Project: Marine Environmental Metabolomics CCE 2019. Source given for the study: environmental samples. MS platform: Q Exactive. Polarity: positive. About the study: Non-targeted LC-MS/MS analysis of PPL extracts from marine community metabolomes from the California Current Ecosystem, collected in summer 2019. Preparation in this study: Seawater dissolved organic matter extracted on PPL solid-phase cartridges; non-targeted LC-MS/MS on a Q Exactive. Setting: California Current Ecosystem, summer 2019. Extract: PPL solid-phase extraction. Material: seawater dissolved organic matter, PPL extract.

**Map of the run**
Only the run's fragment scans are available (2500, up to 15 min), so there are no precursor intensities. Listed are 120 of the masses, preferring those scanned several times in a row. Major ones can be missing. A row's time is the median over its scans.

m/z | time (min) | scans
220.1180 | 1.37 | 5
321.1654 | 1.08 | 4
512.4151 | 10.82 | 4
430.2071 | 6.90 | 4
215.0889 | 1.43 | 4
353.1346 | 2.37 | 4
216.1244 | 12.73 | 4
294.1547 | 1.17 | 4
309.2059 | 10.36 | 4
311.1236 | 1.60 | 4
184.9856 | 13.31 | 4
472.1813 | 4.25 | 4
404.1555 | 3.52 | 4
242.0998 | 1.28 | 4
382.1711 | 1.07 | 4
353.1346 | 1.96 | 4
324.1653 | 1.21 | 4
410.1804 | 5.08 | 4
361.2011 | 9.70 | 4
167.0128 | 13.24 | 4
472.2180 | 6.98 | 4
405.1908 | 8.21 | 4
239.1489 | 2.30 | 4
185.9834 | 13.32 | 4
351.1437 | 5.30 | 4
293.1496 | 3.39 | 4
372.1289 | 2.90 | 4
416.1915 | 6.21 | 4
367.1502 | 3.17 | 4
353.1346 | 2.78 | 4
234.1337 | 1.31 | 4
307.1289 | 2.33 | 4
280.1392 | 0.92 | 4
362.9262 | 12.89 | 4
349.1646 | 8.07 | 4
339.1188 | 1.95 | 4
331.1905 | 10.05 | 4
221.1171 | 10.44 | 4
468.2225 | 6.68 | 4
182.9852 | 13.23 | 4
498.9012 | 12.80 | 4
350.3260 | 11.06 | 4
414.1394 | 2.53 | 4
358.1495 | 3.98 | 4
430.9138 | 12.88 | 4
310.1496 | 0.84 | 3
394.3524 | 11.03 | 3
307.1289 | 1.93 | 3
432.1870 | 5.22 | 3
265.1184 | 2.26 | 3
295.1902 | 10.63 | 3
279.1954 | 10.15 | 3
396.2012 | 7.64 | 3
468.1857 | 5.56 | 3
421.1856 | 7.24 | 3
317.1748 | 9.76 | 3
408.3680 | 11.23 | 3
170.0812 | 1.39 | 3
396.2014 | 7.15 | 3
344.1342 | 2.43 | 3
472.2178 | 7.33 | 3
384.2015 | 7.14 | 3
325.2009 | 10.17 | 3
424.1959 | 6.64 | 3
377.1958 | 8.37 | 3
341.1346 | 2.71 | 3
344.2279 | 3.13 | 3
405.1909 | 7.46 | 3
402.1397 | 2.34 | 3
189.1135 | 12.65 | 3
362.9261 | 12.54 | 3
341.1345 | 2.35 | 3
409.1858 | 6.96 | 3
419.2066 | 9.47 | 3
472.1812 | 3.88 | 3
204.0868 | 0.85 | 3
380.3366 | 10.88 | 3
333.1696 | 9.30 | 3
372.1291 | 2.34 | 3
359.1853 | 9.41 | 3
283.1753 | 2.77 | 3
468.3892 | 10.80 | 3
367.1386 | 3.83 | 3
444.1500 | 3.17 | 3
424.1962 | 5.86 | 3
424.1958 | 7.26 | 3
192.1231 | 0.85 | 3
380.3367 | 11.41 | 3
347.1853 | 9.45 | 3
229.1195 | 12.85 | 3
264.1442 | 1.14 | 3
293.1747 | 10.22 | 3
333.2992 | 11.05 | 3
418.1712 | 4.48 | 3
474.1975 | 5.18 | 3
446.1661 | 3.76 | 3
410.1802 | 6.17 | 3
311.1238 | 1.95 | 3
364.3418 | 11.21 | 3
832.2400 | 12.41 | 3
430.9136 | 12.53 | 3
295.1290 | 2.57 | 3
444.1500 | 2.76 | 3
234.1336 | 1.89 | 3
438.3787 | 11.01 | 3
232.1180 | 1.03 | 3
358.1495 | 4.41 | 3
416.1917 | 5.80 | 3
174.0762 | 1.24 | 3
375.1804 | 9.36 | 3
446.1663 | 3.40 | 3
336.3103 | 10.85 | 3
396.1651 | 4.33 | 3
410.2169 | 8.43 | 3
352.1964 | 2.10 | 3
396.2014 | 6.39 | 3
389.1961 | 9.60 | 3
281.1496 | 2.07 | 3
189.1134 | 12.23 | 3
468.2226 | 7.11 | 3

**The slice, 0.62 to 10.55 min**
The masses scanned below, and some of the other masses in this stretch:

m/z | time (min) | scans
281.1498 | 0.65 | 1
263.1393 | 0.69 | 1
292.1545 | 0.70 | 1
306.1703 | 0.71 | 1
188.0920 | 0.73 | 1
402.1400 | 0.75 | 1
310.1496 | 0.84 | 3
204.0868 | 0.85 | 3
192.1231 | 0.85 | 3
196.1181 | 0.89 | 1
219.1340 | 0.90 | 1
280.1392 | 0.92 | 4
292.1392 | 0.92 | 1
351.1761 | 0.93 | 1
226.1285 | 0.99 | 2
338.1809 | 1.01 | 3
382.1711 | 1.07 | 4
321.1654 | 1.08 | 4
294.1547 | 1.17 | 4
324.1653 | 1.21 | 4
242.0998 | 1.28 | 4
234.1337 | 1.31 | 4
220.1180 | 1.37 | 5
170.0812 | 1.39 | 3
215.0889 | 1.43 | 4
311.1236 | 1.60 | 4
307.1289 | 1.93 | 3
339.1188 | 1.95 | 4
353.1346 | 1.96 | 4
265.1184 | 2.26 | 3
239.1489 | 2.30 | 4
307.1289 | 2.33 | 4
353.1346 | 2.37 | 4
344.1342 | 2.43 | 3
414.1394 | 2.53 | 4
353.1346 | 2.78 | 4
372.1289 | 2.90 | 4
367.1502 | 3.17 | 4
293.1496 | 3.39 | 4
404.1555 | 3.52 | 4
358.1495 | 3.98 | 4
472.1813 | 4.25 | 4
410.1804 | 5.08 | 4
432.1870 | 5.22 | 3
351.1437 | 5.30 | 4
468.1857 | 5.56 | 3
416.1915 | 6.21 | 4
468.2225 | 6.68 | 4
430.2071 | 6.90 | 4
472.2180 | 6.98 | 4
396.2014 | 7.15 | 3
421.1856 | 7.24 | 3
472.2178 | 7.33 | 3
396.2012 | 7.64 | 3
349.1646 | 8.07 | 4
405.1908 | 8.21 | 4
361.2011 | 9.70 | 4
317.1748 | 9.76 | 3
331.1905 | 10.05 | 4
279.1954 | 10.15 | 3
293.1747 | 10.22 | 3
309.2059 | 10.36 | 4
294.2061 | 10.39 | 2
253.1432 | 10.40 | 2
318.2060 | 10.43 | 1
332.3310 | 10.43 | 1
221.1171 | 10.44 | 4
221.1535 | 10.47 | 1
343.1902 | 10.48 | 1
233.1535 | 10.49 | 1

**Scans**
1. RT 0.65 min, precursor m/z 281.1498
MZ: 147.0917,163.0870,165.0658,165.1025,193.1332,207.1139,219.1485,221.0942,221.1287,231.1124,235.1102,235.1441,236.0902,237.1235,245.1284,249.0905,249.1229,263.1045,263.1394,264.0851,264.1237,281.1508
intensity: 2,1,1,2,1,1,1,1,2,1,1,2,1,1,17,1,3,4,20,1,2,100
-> Composition C14H21N2O4+; not identified further.
Peak formulas, by exact mass: 147.0917 C9H11N2+; 163.0870 C9H11N2O+; 165.0658 C8H9N2O2+; 165.1025 C9H13N2O+; 193.1332 C11H17N2O+; 207.1139 C11H15N2O2+; 221.1287 C12H17N2O2+; 231.1124 C13H15N2O2+; 235.1441 C13H19N2O2+; 237.1235 C12H17N2O3+; 245.1284 C14H17N2O2+; 249.1229 C13H17N2O3+; 263.1394 C14H19N2O3+; 264.1237 C14H18NO4+; 281.1508 C14H21N2O4+ (precursor)

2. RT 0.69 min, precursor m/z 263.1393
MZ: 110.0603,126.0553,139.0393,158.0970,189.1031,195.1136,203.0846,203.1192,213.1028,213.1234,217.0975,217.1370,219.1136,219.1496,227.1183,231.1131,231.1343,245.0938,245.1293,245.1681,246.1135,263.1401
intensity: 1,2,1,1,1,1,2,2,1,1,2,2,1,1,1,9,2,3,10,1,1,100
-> Composition C14H19N2O3+; not identified further.
Peak formulas, by exact mass: 110.0603 C6H8NO+; 126.0553 C6H8NO2+; 139.0393 C7H7O3+; 158.0970 C11H12N+; 189.1031 C11H13N2O+; 195.1136 C10H15N2O2+; 203.1192 C12H15N2O+; 213.1028 C13H13N2O+; 213.1234 C10H17N2O3+; 217.0975 C12H13N2O2+; 219.1136 C12H15N2O2+; 219.1496 C13H19N2O+; 227.1183 C14H15N2O+; 231.1131 C13H15N2O2+; 245.1293 C14H17N2O2+; 246.1135 C14H16NO3+; 263.1401 C14H19N2O3+ (precursor)

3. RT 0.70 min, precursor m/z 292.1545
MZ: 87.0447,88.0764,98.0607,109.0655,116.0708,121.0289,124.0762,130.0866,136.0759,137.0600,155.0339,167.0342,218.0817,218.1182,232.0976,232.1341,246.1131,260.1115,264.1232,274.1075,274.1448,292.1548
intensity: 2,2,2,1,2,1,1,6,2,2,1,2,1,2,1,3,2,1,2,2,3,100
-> Composition C16H22NO4+; not identified further.
Peak formulas, by exact mass: 87.0447 C4H7O2+; 88.0764 C4H10NO+; 98.0607 C5H8NO+; 109.0655 C7H9O+; 116.0708 C5H10NO2+; 121.0289 C7H5O2+; 124.0762 C7H10NO+; 130.0866 C6H12NO2+; 136.0759 C8H10NO+; 137.0600 C8H9O2+; 155.0339 C7H7O4+; 167.0342 C8H7O4+; 218.0817 C12H12NO3+; 218.1182 C13H16NO2+; 232.0976 C13H14NO3+; 232.1341 C14H18NO2+; 246.1131 C14H16NO3+; 264.1232 C14H18NO4+; 274.1448 C16H20NO3+; 292.1548 C16H22NO4+ (precursor)

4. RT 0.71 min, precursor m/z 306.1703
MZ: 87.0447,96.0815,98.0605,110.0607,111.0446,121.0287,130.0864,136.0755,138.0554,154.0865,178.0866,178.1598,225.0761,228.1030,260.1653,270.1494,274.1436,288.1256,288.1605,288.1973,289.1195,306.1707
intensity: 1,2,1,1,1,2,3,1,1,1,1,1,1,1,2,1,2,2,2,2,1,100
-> Best ion formula, uncertain: C17H24NO4+.
Peak formulas, by exact mass: 87.0447 C4H7O2+; 96.0815 C6H10N+; 98.0605 C5H8NO+; 110.0607 C6H8NO+; 111.0446 C6H7O2+; 121.0287 C7H5O2+; 130.0864 C6H12NO2+; 136.0755 C8H10NO+; 138.0554 C7H8NO2+; 154.0865 C8H12NO2+; 178.0866 C10H12NO2+; 178.1598 C12H20N+; 228.1030 C14H14NO2+; 260.1653 C16H22NO2+; 270.1494 C17H20NO2+; 274.1436 C16H20NO3+; 288.1605 C17H22NO3+; 306.1707 C17H24NO4+ (precursor)

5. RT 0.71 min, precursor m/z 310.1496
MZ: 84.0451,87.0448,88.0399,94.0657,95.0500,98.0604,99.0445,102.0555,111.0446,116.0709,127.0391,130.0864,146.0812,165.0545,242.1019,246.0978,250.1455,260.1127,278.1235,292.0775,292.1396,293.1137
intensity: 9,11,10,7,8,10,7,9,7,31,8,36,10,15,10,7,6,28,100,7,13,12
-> Composition C12H24NO8+; not identified further. Likely class: Organooxygen compounds.
Peak formulas, by exact mass: 84.0451 C4H6NO+; 87.0448 C4H7O2+; 88.0399 C3H6NO2+; 94.0657 C6H8N+; 95.0500 C6H7O+; 98.0604 C5H8NO+; 99.0445 C5H7O2+; 102.0555 C4H8NO2+; 111.0446 C6H7O2+; 116.0709 C5H10NO2+; 127.0391 C6H7O3+; 130.0864 C6H12NO2+; 146.0812 C6H12NO3+; 165.0545 C9H9O3+; 242.1019 C11H16NO5+; 246.0978 C10H16NO6+; 260.1127 C11H18NO6+; 278.1235 C11H20NO7+; 292.1396 C12H22NO7+

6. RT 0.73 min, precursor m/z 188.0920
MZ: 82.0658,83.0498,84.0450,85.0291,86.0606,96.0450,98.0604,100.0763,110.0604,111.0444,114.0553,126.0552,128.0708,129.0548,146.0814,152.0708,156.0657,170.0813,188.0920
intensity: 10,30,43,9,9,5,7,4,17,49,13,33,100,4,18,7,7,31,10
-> Composition C8H14NO4+; not identified further. Likely class: Organooxygen compounds.
Peak formulas, by exact mass: 82.0658 C5H8N+; 83.0498 C5H7O+; 84.0450 C4H6NO+; 85.0291 C4H5O2+; 86.0606 C4H8NO+; 96.0450 C5H6NO+; 98.0604 C5H8NO+; 100.0763 C5H10NO+; 110.0604 C6H8NO+; 111.0444 C6H7O2+; 114.0553 C5H8NO2+; 126.0552 C6H8NO2+; 128.0708 C6H10NO2+; 129.0548 C6H9O3+; 146.0814 C6H12NO3+; 152.0708 C8H10NO2+; 156.0657 C7H10NO3+; 170.0813 C8H12NO3+; 188.0920 C8H14NO4+ (precursor)

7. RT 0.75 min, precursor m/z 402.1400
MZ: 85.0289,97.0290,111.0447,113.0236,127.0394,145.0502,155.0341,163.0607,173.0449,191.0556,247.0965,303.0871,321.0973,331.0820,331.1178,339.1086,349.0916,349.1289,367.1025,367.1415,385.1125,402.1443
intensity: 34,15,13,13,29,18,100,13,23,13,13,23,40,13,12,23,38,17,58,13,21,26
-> C17H24NO10+; most likely C17H20O10 as [M+NH4]+. No structure assigned.
Peak formulas, by exact mass: 85.0289 C4H5O2+; 97.0290 C5H5O2+; 111.0447 C6H7O2+; 113.0236 C5H5O3+; 127.0394 C6H7O3+; 145.0502 C6H9O4+; 155.0341 C7H7O4+; 163.0607 C6H11O5+; 173.0449 C7H9O5+; 191.0556 C7H11O6+; 247.0965 C14H15O4+; 303.0871 C16H15O6+; 321.0973 C16H17O7+; 331.0820 C17H15O7+; 339.1086 C16H19O8+; 349.0916 C17H17O8+; 367.1025 C17H19O9+; 385.1125 C17H21O10+; 402.1443 C17H24NO10+ (precursor)

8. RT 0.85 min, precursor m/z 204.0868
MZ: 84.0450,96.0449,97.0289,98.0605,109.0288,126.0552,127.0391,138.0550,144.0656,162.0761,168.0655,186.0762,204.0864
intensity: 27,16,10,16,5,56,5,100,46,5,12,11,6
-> Composition C8H14NO5+; not identified further. Likely class: Organooxygen compounds. Possibly formed in the source.
Peak formulas, by exact mass: 84.0450 C4H6NO+; 96.0449 C5H6NO+; 97.0289 C5H5O2+; 98.0605 C5H8NO+; 109.0288 C6H5O2+; 126.0552 C6H8NO2+; 127.0391 C6H7O3+; 138.0550 C7H8NO2+; 144.0656 C6H10NO3+; 162.0761 C6H12NO4+; 168.0655 C8H10NO3+; 186.0762 C8H12NO4+; 204.0864 C8H14NO5+ (precursor)

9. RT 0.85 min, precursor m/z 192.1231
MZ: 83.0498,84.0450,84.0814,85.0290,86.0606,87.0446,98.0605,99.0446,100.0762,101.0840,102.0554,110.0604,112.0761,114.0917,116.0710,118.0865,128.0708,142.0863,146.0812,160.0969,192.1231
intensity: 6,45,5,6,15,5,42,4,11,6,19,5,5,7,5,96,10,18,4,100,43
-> Composition C8H18NO4+; not identified further.
Peak formulas, by exact mass: 83.0498 C5H7O+; 84.0450 C4H6NO+; 84.0814 C5H10N+; 85.0290 C4H5O2+; 86.0606 C4H8NO+; 87.0446 C4H7O2+; 98.0605 C5H8NO+; 99.0446 C5H7O2+; 100.0762 C5H10NO+; 102.0554 C4H8NO2+; 110.0604 C6H8NO+; 112.0761 C6H10NO+; 114.0917 C6H12NO+; 116.0710 C5H10NO2+; 118.0865 C5H12NO2+; 128.0708 C6H10NO2+; 142.0863 C7H12NO2+; 146.0812 C6H12NO3+; 160.0969 C7H14NO3+; 192.1231 C8H18NO4+ (precursor)

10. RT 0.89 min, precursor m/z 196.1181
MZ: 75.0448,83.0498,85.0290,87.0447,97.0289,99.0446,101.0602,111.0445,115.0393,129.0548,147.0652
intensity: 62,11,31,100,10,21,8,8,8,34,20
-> C7H18NO5+; most likely C7H14O5 as [M+NH4]+. No structure assigned. Likely class: Organooxygen compounds.
Peak formulas, by exact mass: 75.0448 C3H7O2+; 83.0498 C5H7O+; 85.0290 C4H5O2+; 87.0447 C4H7O2+; 97.0289 C5H5O2+; 99.0446 C5H7O2+; 101.0602 C5H9O2+; 111.0445 C6H7O2+; 115.0393 C5H7O3+; 129.0548 C6H9O3+; 147.0652 C6H11O4+
Structure candidates for C7H14O5 [M+NH4]+, most likely first: 2-(dimethoxymethyl)oxolane-3,4-diol, COC(OC)C1OCC(O)C1O, p=0.04; 5-(hydroxymethyl)-2,4-dimethoxyoxolan-3-ol, COC1OC(CO)C(OC)C1O, p=0.03; 2-(hydroxymethyl)-4,5-dimethoxyoxolan-3-ol, COC1OC(CO)C(O)C1OC, p=0.03; something else, p=0.90

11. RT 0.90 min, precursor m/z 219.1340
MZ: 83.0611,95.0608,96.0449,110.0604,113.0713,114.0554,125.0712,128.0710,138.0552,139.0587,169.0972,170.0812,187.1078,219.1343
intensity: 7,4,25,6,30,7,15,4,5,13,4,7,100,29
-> Composition C9H19N2O4+; not identified further.
Peak formulas, by exact mass: 83.0611 C4H7N2+; 95.0608 C5H7N2+; 96.0449 C5H6NO+; 110.0604 C6H8NO+; 113.0713 C5H9N2O+; 114.0554 C5H8NO2+; 125.0712 C6H9N2O+; 128.0710 C6H10NO2+; 138.0552 C7H8NO2+; 169.0972 C8H13N2O2+; 170.0812 C8H12NO3+; 187.1078 C8H15N2O3+; 219.1343 C9H19N2O4+ (precursor)

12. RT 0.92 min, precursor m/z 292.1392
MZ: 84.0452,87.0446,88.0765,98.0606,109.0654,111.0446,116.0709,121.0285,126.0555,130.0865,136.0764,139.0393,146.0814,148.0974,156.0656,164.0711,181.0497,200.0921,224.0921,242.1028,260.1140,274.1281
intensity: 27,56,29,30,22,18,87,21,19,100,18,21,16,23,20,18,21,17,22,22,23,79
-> Composition C12H22NO7+; not identified further.
Peak formulas, by exact mass: 84.0452 C4H6NO+; 87.0446 C4H7O2+; 88.0765 C4H10NO+; 98.0606 C5H8NO+; 109.0654 C7H9O+; 111.0446 C6H7O2+; 116.0709 C5H10NO2+; 121.0285 C7H5O2+; 126.0555 C6H8NO2+; 130.0865 C6H12NO2+; 136.0764 C8H10NO+; 139.0393 C7H7O3+; 146.0814 C6H12NO3+; 148.0974 C6H14NO3+; 156.0656 C7H10NO3+; 164.0711 C9H10NO2+; 181.0497 C9H9O4+; 200.0921 C9H14NO4+; 224.0921 C11H14NO4+; 242.1028 C11H16NO5+; 260.1140 C11H18NO6+; 274.1281 C12H20NO6+

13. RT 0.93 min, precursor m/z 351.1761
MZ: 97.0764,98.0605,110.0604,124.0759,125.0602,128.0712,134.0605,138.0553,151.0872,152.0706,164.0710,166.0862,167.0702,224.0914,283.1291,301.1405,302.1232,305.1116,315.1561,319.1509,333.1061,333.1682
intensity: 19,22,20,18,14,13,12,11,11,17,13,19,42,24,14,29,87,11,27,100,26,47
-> C14H27N2O8+; most likely C14H26N2O8 as [M+H]+. No structure assigned. Likely class: Organooxygen compounds.
Peak formulas, by exact mass: 97.0764 C5H9N2+; 98.0605 C5H8NO+; 110.0604 C6H8NO+; 124.0759 C7H10NO+; 125.0602 C7H9O2+; 128.0712 C6H10NO2+; 134.0605 C8H8NO+; 138.0553 C7H8NO2+; 151.0872 C8H11N2O+; 152.0706 C8H10NO2+; 164.0710 C9H10NO2+; 166.0862 C9H12NO2+; 167.0702 C9H11O3+; 224.0914 C11H14NO4+; 283.1291 C13H19N2O5+; 301.1405 C13H21N2O6+; 302.1232 C13H20NO7+; 305.1116 C12H19NO8+•; 315.1561 C14H23N2O6+; 319.1509 C13H23N2O7+

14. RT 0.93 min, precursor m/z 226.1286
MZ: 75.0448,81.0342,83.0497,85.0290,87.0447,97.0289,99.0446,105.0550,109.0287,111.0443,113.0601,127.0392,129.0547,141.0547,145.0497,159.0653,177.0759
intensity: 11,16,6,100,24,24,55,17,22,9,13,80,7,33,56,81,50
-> C8H20NO6+; most likely C8H16O6 as [M+NH4]+. No structure assigned. Likely class: Organooxygen compounds.
Peak formulas, by exact mass: 75.0448 C3H7O2+; 81.0342 C5H5O+; 83.0497 C5H7O+; 85.0290 C4H5O2+; 87.0447 C4H7O2+; 97.0289 C5H5O2+; 99.0446 C5H7O2+; 105.0550 C4H9O3+; 109.0287 C6H5O2+; 111.0443 C6H7O2+; 113.0601 C6H9O2+; 127.0392 C6H7O3+; 129.0547 C6H9O3+; 141.0547 C7H9O3+; 145.0497 C6H9O4+; 159.0653 C7H11O4+; 177.0759 C7H13O5+

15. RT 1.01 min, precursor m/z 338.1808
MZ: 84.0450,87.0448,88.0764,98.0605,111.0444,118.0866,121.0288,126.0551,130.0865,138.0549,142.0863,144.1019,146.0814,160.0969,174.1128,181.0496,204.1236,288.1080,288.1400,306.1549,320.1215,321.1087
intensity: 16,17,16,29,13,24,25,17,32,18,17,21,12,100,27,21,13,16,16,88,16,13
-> Composition C14H28NO8+; not identified further. Likely class: Organooxygen compounds.
Peak formulas, by exact mass: 84.0450 C4H6NO+; 87.0448 C4H7O2+; 88.0764 C4H10NO+; 98.0605 C5H8NO+; 111.0444 C6H7O2+; 118.0866 C5H12NO2+; 121.0288 C7H5O2+; 126.0551 C6H8NO2+; 130.0865 C6H12NO2+; 138.0549 C7H8NO2+; 142.0863 C7H12NO2+; 144.1019 C7H14NO2+; 146.0814 C6H12NO3+; 160.0969 C7H14NO3+; 174.1128 C8H16NO3+; 181.0496 C9H9O4+; 204.1236 C9H18NO4+; 306.1549 C13H24NO7+

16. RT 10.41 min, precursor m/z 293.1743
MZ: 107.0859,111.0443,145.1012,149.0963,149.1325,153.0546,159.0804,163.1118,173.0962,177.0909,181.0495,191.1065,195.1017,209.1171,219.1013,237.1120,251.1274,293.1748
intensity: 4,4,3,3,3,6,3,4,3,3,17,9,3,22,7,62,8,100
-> C17H25O4+; most likely C17H24O4 as [M+H]+. No structure assigned.
Peak formulas, by exact mass: 107.0859 C8H11+; 111.0443 C6H7O2+; 145.1012 C11H13+; 149.0963 C10H13O+; 149.1325 C11H17+; 153.0546 C8H9O3+; 159.0804 C11H11O+; 163.1118 C11H15O+; 173.0962 C12H13O+; 177.0909 C11H13O2+; 181.0495 C9H9O4+; 191.1065 C12H15O2+; 195.1017 C11H15O3+; 209.1171 C12H17O3+; 219.1013 C13H15O3+; 237.1120 C13H17O4+; 251.1274 C14H19O4+; 293.1748 C17H25O4+ (precursor)

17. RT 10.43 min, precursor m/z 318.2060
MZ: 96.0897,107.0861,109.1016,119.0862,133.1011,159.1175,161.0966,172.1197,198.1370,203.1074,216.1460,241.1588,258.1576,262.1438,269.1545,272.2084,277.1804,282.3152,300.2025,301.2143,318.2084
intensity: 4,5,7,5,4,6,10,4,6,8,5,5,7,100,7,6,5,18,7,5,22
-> Composition C19H28NO3+; not identified further.
Peak formulas, by exact mass: 107.0861 C8H11+; 109.1016 C8H13+; 119.0862 C9H11+; 133.1011 C10H13+; 159.1175 C12H15+; 161.0966 C11H13O+; 203.1074 C13H15O2+; 241.1588 C17H21O+; 262.1438 C15H20NO3+; 269.1545 C18H21O2+; 277.1804 C17H25O3+; 318.2084 C19H28NO3+ (precursor)

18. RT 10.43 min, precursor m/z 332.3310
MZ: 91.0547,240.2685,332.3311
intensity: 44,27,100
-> [M]+ of C23H42N: Benzyl-dimethyl-tetradecylammonium, CCCCCCCCCCCCCC[N+](C)(C)Cc1ccccc1, or an isomer much like it. Likely class: Benzene and substituted derivatives.
Peak formulas, by exact mass: 91.0547 C7H7+; 240.2685 C16H34N+; 332.3311 C23H42N+ (precursor)

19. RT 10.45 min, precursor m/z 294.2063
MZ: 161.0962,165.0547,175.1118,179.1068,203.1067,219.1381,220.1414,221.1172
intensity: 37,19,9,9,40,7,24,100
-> Composition C17H28NO3+; not identified further.
Peak formulas, by exact mass: 161.0962 C11H13O+; 165.0547 C9H9O3+; 175.1118 C12H15O+; 179.1068 C11H15O2+; 219.1381 C14H19O2+; 221.1172 C13H17O3+

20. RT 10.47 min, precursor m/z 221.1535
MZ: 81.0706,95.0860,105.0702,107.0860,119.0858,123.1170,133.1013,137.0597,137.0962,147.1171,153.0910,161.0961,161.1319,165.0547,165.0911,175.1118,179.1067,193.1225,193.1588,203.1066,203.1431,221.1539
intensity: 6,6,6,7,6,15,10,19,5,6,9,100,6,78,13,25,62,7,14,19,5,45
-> Composition C14H21O2+; not identified further.
Peak formulas, by exact mass: 81.0706 C6H9+; 95.0860 C7H11+; 105.0702 C8H9+; 107.0860 C8H11+; 119.0858 C9H11+; 123.1170 C9H15+; 133.1013 C10H13+; 137.0597 C8H9O2+; 137.0962 C9H13O+; 147.1171 C11H15+; 153.0910 C9H13O2+; 161.0961 C11H13O+; 161.1319 C12H17+; 165.0911 C10H13O2+; 175.1118 C12H15O+; 179.1067 C11H15O2+; 193.1225 C12H17O2+; 193.1588 C13H21O+; 203.1431 C14H19O+; 221.1539 C14H21O2+ (precursor)

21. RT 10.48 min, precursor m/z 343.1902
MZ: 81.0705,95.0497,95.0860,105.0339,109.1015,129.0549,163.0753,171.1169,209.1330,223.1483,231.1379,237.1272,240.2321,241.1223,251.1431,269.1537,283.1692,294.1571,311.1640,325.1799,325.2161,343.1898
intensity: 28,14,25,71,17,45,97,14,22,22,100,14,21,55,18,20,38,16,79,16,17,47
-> Composition C21H27O4+; not identified further.
Peak formulas, by exact mass: 81.0705 C6H9+; 95.0497 C6H7O+; 95.0860 C7H11+; 105.0339 C7H5O+; 109.1015 C8H13+; 129.0549 C6H9O3+; 163.0753 C10H11O2+; 171.1169 C13H15+; 209.1330 C16H17+; 223.1483 C17H19+; 231.1379 C15H19O2+; 237.1272 C17H17O+; 241.1223 C16H17O2+; 251.1431 C18H19O+; 269.1537 C18H21O2+; 283.1692 C19H23O2+; 311.1640 C20H23O3+; 325.1799 C21H25O3+; 343.1898 C21H27O4+ (precursor)

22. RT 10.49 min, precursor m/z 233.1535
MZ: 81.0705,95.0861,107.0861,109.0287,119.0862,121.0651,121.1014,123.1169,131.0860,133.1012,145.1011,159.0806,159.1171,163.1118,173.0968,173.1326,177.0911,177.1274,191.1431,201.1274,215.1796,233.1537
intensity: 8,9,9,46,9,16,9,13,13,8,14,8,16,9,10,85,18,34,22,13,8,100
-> Composition C15H21O2+; not identified further.
Peak formulas, by exact mass: 81.0705 C6H9+; 95.0861 C7H11+; 107.0861 C8H11+; 109.0287 C6H5O2+; 119.0862 C9H11+; 121.0651 C8H9O+; 121.1014 C9H13+; 123.1169 C9H15+; 131.0860 C10H11+; 133.1012 C10H13+; 145.1011 C11H13+; 159.0806 C11H11O+; 159.1171 C12H15+; 163.1118 C11H15O+; 173.0968 C12H13O+; 173.1326 C13H17+; 177.0911 C11H13O2+; 177.1274 C12H17O+; 191.1431 C13H19O+; 201.1274 C14H17O+; 233.1537 C15H21O2+ (precursor)

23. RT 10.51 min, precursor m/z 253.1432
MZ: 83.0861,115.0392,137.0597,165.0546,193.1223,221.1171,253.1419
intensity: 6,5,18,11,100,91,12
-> Composition C14H21O4+; not identified further.
Peak formulas, by exact mass: 83.0861 C6H11+; 115.0392 C5H7O3+; 137.0597 C8H9O2+; 165.0546 C9H9O3+; 193.1223 C12H17O2+; 221.1171 C13H17O3+; 253.1419 C14H21O4+ (precursor)

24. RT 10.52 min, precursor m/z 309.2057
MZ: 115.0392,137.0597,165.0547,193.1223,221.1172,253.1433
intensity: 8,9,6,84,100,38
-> C18H29O4+; most likely C18H28O4 as [M+H]+. No structure assigned.
Peak formulas, by exact mass: 115.0392 C5H7O3+; 137.0597 C8H9O2+; 165.0547 C9H9O3+; 193.1223 C12H17O2+; 221.1172 C13H17O3+; 253.1433 C14H21O4+

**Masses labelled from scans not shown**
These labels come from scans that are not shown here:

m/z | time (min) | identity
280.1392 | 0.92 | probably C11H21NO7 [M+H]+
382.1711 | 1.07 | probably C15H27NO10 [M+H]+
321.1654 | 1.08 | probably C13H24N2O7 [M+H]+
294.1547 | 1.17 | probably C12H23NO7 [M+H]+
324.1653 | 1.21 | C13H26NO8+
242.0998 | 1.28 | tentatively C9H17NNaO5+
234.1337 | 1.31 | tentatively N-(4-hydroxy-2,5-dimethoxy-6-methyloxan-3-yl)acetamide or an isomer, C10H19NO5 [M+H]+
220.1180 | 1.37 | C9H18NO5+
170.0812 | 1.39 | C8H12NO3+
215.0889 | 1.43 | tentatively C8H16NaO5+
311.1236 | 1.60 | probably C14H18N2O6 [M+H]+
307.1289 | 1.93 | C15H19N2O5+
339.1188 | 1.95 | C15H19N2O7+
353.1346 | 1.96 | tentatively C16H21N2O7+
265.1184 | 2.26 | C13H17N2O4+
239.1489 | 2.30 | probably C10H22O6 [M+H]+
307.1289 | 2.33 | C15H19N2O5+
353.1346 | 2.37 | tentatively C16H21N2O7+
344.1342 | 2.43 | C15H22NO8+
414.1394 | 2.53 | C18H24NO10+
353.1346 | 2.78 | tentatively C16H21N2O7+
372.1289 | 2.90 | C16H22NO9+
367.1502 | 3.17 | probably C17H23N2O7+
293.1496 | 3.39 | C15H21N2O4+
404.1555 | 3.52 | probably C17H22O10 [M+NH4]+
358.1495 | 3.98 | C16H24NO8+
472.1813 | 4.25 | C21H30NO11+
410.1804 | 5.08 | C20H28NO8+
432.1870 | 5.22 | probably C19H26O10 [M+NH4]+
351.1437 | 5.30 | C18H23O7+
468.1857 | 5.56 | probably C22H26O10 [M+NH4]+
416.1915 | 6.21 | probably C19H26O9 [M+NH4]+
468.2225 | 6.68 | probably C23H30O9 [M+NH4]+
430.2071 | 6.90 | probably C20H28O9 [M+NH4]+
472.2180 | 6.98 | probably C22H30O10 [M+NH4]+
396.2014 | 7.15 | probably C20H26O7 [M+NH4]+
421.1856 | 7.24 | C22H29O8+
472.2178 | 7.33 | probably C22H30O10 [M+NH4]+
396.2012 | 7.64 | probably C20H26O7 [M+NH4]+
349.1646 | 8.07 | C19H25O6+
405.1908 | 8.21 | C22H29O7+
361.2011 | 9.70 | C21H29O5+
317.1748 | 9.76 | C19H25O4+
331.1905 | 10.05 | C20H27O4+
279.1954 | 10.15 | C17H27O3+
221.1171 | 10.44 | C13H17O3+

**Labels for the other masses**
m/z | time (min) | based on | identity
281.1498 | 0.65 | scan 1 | C14H21N2O4+
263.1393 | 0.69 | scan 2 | C14H19N2O3+
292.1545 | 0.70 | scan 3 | C16H22NO4+
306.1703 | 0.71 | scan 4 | tentatively C17H24NO4+
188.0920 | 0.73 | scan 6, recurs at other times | C8H14NO4+ (perhaps background, or a peak's tail)
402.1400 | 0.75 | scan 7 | probably C17H20O10 [M+NH4]+
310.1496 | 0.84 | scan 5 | C12H24NO8+
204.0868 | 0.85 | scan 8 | C8H14NO5+
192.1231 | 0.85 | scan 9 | C8H18NO4+
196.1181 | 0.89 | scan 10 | probably C7H14O5 [M+NH4]+
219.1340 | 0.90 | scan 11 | C9H19N2O4+
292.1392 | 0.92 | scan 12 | C12H22NO7+
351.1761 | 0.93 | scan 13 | probably C14H26N2O8 [M+H]+
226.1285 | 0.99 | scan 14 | probably C8H16O6 [M+NH4]+
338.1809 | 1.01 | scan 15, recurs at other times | C14H28NO8+ (perhaps background, or a peak's tail)
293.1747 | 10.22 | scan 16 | probably C17H24O4 [M+H]+
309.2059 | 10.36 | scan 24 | probably C18H28O4 [M+H]+
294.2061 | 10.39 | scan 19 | C17H28NO3+
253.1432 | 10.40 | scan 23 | C14H21O4+
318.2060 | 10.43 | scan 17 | C19H28NO3+
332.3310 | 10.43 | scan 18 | Benzyl-dimethyl-tetradecylammonium or an isomer, C23H42N [M]+, usually a lab contaminant
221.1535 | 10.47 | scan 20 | C14H21O2+
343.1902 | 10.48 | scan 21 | C21H27O4+
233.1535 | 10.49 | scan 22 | C15H21O2+